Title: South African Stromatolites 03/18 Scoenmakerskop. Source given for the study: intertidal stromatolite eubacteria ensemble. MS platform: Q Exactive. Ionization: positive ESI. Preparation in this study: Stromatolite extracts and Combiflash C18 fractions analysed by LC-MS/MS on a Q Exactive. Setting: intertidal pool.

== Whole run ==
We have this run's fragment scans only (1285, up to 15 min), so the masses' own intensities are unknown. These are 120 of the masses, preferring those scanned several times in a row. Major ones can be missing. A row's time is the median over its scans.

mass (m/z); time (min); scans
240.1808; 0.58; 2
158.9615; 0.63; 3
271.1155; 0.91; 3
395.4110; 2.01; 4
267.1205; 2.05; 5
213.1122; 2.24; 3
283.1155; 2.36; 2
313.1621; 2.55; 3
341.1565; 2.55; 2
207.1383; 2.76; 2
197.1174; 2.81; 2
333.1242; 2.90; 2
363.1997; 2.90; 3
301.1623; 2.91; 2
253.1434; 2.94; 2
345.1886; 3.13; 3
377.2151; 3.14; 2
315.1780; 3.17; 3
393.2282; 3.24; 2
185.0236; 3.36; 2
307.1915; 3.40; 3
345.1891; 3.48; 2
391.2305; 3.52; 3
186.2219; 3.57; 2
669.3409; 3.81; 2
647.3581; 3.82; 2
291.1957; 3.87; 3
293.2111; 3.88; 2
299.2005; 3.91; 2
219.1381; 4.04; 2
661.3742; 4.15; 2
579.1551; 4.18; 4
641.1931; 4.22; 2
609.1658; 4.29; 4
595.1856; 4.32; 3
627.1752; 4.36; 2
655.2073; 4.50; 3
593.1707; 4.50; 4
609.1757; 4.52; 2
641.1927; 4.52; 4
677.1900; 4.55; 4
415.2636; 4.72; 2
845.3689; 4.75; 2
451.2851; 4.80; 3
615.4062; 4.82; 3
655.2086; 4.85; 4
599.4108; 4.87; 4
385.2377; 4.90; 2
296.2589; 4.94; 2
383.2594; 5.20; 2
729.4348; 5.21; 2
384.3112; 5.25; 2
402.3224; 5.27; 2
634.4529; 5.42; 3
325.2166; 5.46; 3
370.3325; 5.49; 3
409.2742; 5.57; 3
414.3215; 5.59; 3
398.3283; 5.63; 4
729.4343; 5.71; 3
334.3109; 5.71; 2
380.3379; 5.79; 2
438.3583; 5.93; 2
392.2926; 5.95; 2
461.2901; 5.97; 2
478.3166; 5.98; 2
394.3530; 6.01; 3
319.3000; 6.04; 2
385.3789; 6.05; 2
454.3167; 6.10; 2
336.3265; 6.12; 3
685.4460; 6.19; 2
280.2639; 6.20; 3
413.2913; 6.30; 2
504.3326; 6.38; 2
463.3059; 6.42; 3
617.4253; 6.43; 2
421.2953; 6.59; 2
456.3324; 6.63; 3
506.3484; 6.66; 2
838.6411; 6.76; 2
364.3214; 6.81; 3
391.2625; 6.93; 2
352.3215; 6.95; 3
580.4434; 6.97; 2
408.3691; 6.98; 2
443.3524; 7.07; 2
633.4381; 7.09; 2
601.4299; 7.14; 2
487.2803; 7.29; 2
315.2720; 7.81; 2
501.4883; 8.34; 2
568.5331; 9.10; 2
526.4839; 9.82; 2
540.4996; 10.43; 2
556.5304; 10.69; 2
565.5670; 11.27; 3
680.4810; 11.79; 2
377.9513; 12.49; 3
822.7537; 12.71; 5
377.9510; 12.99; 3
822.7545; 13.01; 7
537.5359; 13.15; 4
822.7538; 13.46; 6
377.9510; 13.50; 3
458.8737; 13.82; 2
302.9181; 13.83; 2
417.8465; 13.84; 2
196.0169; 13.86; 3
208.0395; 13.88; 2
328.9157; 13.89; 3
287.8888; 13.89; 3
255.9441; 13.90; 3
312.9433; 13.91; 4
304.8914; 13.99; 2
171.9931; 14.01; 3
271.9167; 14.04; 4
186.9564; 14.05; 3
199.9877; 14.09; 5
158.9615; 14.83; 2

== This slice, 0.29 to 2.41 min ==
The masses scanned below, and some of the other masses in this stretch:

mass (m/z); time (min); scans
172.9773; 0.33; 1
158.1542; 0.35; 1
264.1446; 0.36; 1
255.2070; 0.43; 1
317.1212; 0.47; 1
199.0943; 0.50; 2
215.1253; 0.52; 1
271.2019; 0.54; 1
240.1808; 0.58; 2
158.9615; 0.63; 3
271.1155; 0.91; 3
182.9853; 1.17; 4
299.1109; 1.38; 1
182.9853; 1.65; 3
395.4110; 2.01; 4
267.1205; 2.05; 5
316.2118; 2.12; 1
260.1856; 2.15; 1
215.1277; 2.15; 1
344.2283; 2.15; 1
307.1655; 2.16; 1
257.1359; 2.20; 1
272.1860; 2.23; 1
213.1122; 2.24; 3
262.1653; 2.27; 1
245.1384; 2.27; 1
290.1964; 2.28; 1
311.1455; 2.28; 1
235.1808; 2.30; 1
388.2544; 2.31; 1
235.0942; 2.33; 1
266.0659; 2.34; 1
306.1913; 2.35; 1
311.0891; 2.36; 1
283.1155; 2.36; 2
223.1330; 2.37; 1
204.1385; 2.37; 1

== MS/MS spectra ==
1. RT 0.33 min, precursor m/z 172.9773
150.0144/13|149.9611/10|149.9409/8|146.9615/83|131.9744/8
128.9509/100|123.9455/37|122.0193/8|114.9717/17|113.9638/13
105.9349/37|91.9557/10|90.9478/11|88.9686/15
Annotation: Reads as inorganic or metal-containing ion. Confidence 0.80.

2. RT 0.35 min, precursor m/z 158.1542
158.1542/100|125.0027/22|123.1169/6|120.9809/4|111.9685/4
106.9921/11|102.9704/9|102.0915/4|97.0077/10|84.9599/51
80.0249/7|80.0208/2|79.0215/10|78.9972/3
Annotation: Ion formula probably C9H20NO+.

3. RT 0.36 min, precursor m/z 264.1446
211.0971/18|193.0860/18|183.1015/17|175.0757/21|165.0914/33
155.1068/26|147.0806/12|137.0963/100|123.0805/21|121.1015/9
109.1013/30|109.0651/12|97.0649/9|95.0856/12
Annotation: Composition C11H22NO6+; not identified further. Confidence 1.00.
Peaks: 211.0971 C11H15O4+; 193.0860 C11H13O3+; 183.1015 C10H15O3+; 175.0757 C11H11O2+; 165.0914 C10H13O2+; 155.1068 C9H15O2+; 147.0806 C10H11O+; 137.0963 C9H13O+; 123.0805 C8H11O+; 121.1015 C9H13+; 109.1013 C8H13+; 109.0651 C7H9O+; 97.0649 C6H9O+; 95.0856 C7H11+

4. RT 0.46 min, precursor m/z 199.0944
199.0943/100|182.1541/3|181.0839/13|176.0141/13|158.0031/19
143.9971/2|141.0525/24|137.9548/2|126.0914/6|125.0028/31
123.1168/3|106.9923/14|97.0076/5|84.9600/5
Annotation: Ion formula probably C8H16NaO4+.

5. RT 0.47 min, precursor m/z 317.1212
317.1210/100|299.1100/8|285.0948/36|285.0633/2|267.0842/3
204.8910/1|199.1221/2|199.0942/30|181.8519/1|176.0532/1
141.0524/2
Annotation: C12H22NaO8+; most likely C12H22O8 as [M+Na]+. No structure assigned. Confidence 0.95.
Peaks: 317.1210 precursor; 299.1100 C12H20NaO7+; 285.0948 C11H18NaO7+; 199.0942 C8H16NaO4+; 141.0524 C5H10NaO3+

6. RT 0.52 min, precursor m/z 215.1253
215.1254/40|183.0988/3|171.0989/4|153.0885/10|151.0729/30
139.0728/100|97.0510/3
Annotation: [M+H]+ of C7H14N6O2; a weak lead is 2-N,4-N-bis(methoxymethyl)-1,3,5-triazine-2,4,6-triamine, COCNc1nc(N)nc(NCOC)n1 or something close to it. Confidence 0.51.

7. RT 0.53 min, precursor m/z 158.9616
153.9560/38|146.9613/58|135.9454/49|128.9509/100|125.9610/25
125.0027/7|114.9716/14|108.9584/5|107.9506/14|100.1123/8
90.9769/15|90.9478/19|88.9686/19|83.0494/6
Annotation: Reads as salt cluster ion. Confidence 0.80.

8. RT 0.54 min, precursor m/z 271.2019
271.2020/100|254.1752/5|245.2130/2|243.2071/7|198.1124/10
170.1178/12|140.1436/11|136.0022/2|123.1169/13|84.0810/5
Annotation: C14H27N2O3+; most likely C14H26N2O3 as [M+H]+. No structure assigned. Confidence 0.95.
Peaks: 271.2020 precursor; 254.1752 C14H24NO3+; 243.2071 C13H27N2O2+; 198.1124 C10H16NO3+; 170.1178 C9H16NO2+; 140.1436 C9H18N+; 123.1169 C9H15+; 84.0810 C5H10N+
Chance of each structure for C14H26N2O3 [M+H]+: CC1(C)CC(N(C=O)CCCC(=O)O)CC(C)(C)N1 (in silico): 0.16; CC1(C)CC(NC(=O)CCCC(=O)O)CC(C)(C)N1: 0.05; not listed: 0.79

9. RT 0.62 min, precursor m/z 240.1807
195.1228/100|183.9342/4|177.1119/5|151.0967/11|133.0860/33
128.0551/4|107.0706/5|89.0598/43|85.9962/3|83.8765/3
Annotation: [M+NH4]+ of C10H22O5, probably 3,6,9,12-Tetraoxatetradecan-1-ol, CCOCCOCCOCCOCCO. Confidence 0.72. Likely class: Organooxygen compounds.
Peaks: 195.1228 C8H19O5+; 177.1119 C8H17O4+; 151.0967 C6H15O4+ (*OCCOCCOCCO); 107.0706 C4H11O3+ (*OCCOCCO); 89.0598 C4H9O2+
Chance of each structure for C10H22O5 [M+NH4]+: 3,6,9,12-Tetraoxatetradecan-1-ol, CCOCCOCCOCCOCCO: 0.72; not listed: 0.28

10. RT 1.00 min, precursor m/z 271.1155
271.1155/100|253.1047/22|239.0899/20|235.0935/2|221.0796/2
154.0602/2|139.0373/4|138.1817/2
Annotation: C11H20NaO6+; most likely C11H20O6 as [M+Na]+. No structure assigned. Confidence 0.93.
Peaks: 271.1155 precursor; 253.1047 C11H18NaO5+; 239.0899 C10H16NaO5+; 139.0373 C5H8NaO3+

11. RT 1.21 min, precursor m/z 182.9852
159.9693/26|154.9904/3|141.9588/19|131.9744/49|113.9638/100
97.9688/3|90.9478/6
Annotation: Reads as inorganic or metal-containing ion. Confidence 0.80.

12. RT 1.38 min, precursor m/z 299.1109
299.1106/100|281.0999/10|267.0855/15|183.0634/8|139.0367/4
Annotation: C12H20NaO7+; most likely C12H20O7 as [M+Na]+. No structure assigned. Confidence 0.70.
Peaks: 299.1106 precursor; 281.0999 C12H18NaO6+; 267.0855 C11H16NaO6+; 183.0634 C7H12NaO4+; 139.0367 C5H8NaO3+

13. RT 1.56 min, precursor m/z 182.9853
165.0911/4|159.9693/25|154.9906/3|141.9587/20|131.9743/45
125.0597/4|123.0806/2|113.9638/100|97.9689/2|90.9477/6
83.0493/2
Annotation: Reads as inorganic or metal-containing ion. Confidence 0.80.

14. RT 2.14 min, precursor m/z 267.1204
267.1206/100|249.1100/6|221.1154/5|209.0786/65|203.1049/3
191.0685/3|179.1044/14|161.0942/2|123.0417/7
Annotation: C12H20NaO5+; most likely C12H20O5 as [M+Na]+. No structure assigned. Confidence 0.91.
Peaks: 267.1206 precursor; 249.1100 C12H18NaO4+; 221.1154 C11H18NaO3+; 209.0786 C9H14NaO4+; 203.1049 C11H16NaO2+; 191.0685 C9H12NaO3+; 179.1044 C9H16NaO2+; 123.0417 C5H8NaO2+

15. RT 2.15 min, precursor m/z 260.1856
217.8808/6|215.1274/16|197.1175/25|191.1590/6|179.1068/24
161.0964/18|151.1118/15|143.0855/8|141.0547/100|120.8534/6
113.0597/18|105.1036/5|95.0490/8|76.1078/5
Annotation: Ion formula probably C13H26NO4+. Confidence 0.79.
Peaks: 215.1274 C11H19O4+; 197.1175 C11H17O3+; 179.1068 C11H15O2+; 161.0964 C11H13O+; 151.1118 C10H15O+; 143.0855 C11H11+; 141.0547 C7H9O3+; 113.0597 C6H9O2+; 95.0490 C6H7O+

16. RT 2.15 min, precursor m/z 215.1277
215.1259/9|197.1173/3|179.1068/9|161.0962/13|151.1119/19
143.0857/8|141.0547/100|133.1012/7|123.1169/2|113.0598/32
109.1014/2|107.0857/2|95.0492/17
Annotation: Ion formula probably C11H19O4+. This spectrum alone may not be enough to confirm it. Confidence 0.79.
Peaks: 215.1259 precursor; 179.1068 C11H15O2+; 161.0962 C11H13O+; 151.1119 C10H15O+; 143.0857 C11H11+; 141.0547 C7H9O3+; 133.1012 C10H13+; 113.0598 C6H9O2+; 95.0492 C6H7O+

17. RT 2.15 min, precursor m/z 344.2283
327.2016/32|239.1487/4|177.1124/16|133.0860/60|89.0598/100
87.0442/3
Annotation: [M+NH4]+ of C14H30O8, probably heptaethylene glycol, OCCOCCOCCOCCOCCOCCOCCO. Confidence 0.79. Likely class: Organooxygen compounds.
Peaks: 327.2016 C14H31O8+; 177.1124 C8H17O4+ (*CCOCCOCCOCCO); 133.0860 C6H13O3+ (*CCOCCOCCO); 89.0598 C4H9O2+ (*CCOCCO)
Chance of each structure for C14H30O8 [M+NH4]+: heptaethylene glycol, OCCOCCOCCOCCOCCOCCOCCO: 0.79; not listed: 0.21

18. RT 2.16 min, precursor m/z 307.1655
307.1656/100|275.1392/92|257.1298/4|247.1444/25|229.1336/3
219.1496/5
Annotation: C16H23N2O4+; most likely C16H22N2O4 as [M+H]+. No structure assigned. Confidence 0.74.
Peaks: 307.1656 precursor; 275.1392 C15H19N2O3+; 247.1444 C14H19N2O2+; 219.1496 C13H19N2O+

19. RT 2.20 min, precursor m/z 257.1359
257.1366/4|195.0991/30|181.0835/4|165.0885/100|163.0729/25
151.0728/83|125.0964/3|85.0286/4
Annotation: Ion formula probably C9H17N6O3+. Confidence 0.64.
Peaks: 257.1366 precursor; 195.0991 C7H11N6O+; 165.0885 C6H9N6+; 163.0729 C6H7N6+
Chance of each structure for C9H16N6O3 [M+H]+: COCNc1nc(NCC=O)nc(NCOC)n1: 0.11; N-[4,6-bis(methoxymethylamino)-1,3,5-triazin-2-yl]acetamide, COCNc1nc(NCOC)nc(NC(C)=O)n1: 0.05; not listed: 0.84

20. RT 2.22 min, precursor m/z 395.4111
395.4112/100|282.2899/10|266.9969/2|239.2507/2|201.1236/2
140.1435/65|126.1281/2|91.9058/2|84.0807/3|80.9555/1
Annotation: [M+H]+ of C24H50N4, probably HALS: 61260-55-7, CC1(C)CC(NCCCCCCNC2CC(C)(C)NC(C)(C)C2)CC(C)(C)N1. Confidence 0.74.
Peaks: 395.4112 precursor; 282.2899 C17H36N3+; 140.1435 C9H18N+ (*C1CC(C)(C)NC(C)(C)C1); 84.0807 C5H10N+ tetrahydropyridinium (piperidine type)
Chance of each structure for C24H50N4 [M+H]+: HALS: 61260-55-7, CC1(C)CC(NCCCCCCNC2CC(C)(C)NC(C)(C)C2)CC(C)(C)N1: 0.74; CC1NC(C)(C)CC(NCCCCCCNC2CC(C)(C)NC(C)C2C)C1C: 0.05; not listed: 0.21

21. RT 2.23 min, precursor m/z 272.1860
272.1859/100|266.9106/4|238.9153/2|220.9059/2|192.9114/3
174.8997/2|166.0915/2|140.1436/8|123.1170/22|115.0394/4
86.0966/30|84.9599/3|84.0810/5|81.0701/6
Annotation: Composition C14H26NO4+; not identified further. This scan alone may not settle the call. Confidence 0.97.
Peaks: 272.1859 precursor; 140.1436 C9H18N+; 123.1170 C9H15+; 115.0394 C5H7O3+; 86.0966 C5H12N+; 84.0810 C5H10N+; 81.0701 C6H9+
Chance of each structure for C14H25NO4 [M+H]+: CC1(C)CC(OC(=O)CCCC(=O)O)CC(C)(C)N1: 0.12; not listed: 0.88

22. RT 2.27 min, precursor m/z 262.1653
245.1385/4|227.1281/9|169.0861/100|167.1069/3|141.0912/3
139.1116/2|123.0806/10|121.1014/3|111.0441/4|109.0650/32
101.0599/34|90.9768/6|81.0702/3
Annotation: C12H24NO5+; most likely C12H20O5 as [M+NH4]+. No structure assigned. Confidence 0.97.
Peaks: 245.1385 C12H21O5+; 227.1281 C12H19O4+; 169.0861 C9H13O3+; 123.0806 C8H11O+; 111.0441 C6H7O2+; 109.0650 C7H9O+; 101.0599 C5H9O2+

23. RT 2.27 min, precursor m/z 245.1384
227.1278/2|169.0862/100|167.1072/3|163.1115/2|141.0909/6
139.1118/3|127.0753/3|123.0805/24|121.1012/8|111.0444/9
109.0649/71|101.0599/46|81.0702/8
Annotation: Comes out with scan 22, and together they fit one molecule, C12H20O5, as [M+NH4]+ there and [M+H]+ here. The ion is then C12H21O5+.
Peaks: 169.0862 C9H13O3+; 141.0909 C8H13O2+; 123.0805 C8H11O+; 121.1012 C9H13+; 111.0444 C6H7O2+; 109.0649 C7H9O+; 101.0599 C5H9O2+; 81.0702 C6H9+

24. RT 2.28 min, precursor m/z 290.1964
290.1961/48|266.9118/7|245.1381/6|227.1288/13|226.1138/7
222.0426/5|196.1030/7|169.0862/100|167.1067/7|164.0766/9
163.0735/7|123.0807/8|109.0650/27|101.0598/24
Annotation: Ion formula probably C14H28NO5+. This ion alone may not settle the call.

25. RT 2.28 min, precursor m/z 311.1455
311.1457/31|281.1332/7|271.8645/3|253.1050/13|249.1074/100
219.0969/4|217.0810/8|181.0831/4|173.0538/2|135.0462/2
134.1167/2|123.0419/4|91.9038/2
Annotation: Ion formula probably C14H24NaO6+. This ion alone may not settle the call.

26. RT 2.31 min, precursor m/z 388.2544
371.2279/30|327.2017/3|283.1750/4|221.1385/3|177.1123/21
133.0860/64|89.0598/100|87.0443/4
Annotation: [M+NH4]+ of C16H34O9, probably Octaethylene glycol, OCCOCCOCCOCCOCCOCCOCCOCCO. Confidence 0.78. Likely class: Organooxygen compounds.
Peaks: 371.2279 C16H35O9+; 177.1123 C8H17O4+ (*CCOCCOCCOCCO); 133.0860 C6H13O3+ (*CCOCCOCCO); 89.0598 C4H9O2+ (*CCOCCO)
Chance of each structure for C16H34O9 [M+NH4]+: Octaethylene glycol, OCCOCCOCCOCCOCCOCCOCCOCCO: 0.78; not listed: 0.22

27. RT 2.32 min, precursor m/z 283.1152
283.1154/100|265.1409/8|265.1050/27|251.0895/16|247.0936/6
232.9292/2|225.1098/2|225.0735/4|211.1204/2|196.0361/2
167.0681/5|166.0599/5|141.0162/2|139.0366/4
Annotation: C12H20NaO6+; most likely C12H20O6 as [M+Na]+. No structure assigned. Confidence 0.95.
Peaks: 283.1154 precursor; 265.1050 C12H18NaO5+; 251.0895 C11H16NaO5+; 225.1098 C10H18NaO4+; 225.0735 C9H14NaO5+; 167.0681 C7H12NaO3+; 141.0162 C4H6NaO4+; 139.0366 C5H8NaO3+

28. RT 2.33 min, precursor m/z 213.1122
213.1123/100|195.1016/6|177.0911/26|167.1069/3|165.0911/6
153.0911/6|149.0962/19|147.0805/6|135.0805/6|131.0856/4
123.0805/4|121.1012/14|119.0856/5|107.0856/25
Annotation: C11H17O4+; most likely C11H16O4 as [M+H]+. No structure assigned. Confidence 0.90.
Peaks: 213.1123 precursor; 195.1016 C11H15O3+; 177.0911 C11H13O2+; 167.1069 C10H15O2+; 165.0911 C10H13O2+; 153.0911 C9H13O2+; 149.0962 C10H13O+; 147.0805 C10H11O+; 135.0805 C9H11O+; 131.0856 C10H11+; 123.0805 C8H11O+; 121.1012 C9H13+; 119.0856 C9H11+; 107.0856 C8H11+

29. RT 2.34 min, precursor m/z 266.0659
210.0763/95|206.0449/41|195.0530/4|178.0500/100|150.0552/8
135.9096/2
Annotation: Composition C12H12NO6+; not identified further. Confidence 0.99.
Peaks: 210.0763 C10H12NO4+; 206.0449 C10H8NO4+; 178.0500 C9H8NO3+; 150.0552 C8H8NO2+

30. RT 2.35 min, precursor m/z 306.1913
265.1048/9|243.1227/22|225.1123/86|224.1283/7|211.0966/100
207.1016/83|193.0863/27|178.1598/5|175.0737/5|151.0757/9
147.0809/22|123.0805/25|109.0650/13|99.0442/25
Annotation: Composition C14H28NO6+; not identified further. Confidence 0.96.
Peaks: 243.1227 C12H19O5+; 225.1123 C12H17O4+; 224.1283 C12H18NO3+; 211.0966 C11H15O4+; 207.1016 C12H15O3+; 193.0863 C11H13O3+; 178.1598 C12H20N+; 151.0757 C9H11O2+; 147.0809 C10H11O+; 123.0805 C8H11O+; 109.0650 C7H9O+; 99.0442 C5H7O2+

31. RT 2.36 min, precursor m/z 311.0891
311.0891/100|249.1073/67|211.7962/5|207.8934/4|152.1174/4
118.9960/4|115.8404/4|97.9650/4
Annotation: Ion formula probably C13H20KO6+. This ion alone may not settle the call.

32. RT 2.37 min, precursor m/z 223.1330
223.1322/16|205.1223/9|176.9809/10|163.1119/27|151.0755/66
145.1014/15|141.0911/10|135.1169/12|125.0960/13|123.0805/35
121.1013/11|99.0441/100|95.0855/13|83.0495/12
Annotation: Composition C13H19O3+; not identified further. Confidence 0.99.
Peaks: 223.1322 precursor; 205.1223 C13H17O2+; 163.1119 C11H15O+; 151.0755 C9H11O2+; 145.1014 C11H13+; 141.0911 C8H13O2+; 135.1169 C10H15+; 125.0960 C8H13O+; 123.0805 C8H11O+; 121.1013 C9H13+; 99.0441 C5H7O2+; 95.0855 C7H11+; 83.0495 C5H7O+

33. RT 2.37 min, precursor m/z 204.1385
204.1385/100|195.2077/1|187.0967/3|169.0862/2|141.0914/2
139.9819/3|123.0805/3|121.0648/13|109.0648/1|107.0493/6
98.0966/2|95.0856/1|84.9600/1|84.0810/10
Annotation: Composition C13H18NO+; not identified further. Confidence 0.99.
Peaks: 204.1385 precursor; 123.0805 C8H11O+; 121.0648 C8H9O+; 109.0648 C7H9O+; 107.0493 C7H7O+; 98.0966 C6H12N+; 95.0856 C7H11+; 84.0810 C5H10N+

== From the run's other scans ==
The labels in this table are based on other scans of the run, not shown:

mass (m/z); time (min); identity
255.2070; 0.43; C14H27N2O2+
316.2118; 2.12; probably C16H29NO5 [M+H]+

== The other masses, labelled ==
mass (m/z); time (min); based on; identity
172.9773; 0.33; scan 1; probably an inorganic or metal-containing ion
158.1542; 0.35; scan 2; tentatively C9H20NO+
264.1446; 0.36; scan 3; C11H22NO6+
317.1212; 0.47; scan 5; probably C12H22O8 [M+Na]+
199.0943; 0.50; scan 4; tentatively C8H16NaO4+
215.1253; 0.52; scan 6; tentatively 2-N,4-N-bis(methoxymethyl)-1,3,5-triazine-2,4,6-triamine or an isomer, C7H14N6O2 [M+H]+, usually a lab contaminant
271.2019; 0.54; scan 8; probably C14H26N2O3 [M+H]+
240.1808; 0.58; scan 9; likely 3,6,9,12-Tetraoxatetradecan-1-ol, C10H22O5 [M+NH4]+, usually a lab contaminant
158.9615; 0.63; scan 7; probably a salt cluster ion
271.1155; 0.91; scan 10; probably C11H20O6 [M+Na]+
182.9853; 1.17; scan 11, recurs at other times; probably an inorganic or metal-containing ion (perhaps background, or a peak's tail)
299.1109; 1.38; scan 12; probably C12H20O7 [M+Na]+
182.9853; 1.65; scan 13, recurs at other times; probably an inorganic or metal-containing ion (perhaps background, or a peak's tail)
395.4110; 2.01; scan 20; likely HALS: 61260-55-7, C24H50N4 [M+H]+, usually a lab contaminant
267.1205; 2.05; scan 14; probably C12H20O5 [M+Na]+
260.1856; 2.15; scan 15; tentatively C13H26NO4+
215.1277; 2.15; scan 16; tentatively C11H19O4+
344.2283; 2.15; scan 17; likely heptaethylene glycol, C14H30O8 [M+NH4]+, usually a lab contaminant
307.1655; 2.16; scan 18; probably C16H22N2O4 [M+H]+
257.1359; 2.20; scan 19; tentatively C9H17N6O3+
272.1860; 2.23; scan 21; probably C14H26NO4+
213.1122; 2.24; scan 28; probably C11H16O4 [M+H]+
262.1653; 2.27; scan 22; probably C12H20O5 [M+NH4]+
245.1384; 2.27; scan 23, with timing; probably [M+H]+ of the molecule that gives 262.1653 (C12H20O5)
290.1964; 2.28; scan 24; tentatively C14H28NO5+
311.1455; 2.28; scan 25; tentatively C14H24NaO6+
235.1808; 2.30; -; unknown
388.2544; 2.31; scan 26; likely Octaethylene glycol, C16H34O9 [M+NH4]+, usually a lab contaminant
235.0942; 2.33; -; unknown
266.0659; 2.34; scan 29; C12H12NO6+
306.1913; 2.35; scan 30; C14H28NO6+
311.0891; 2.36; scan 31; tentatively C13H20KO6+
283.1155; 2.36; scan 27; probably C12H20O6 [M+Na]+
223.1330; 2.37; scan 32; C13H19O3+
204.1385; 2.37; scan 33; C13H18NO+

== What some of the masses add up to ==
- At 2.27 min, 2 masses probably come from one molecule, C12H20O5: 262.1653 [M+NH4]+ and 245.1384 [M+H]+.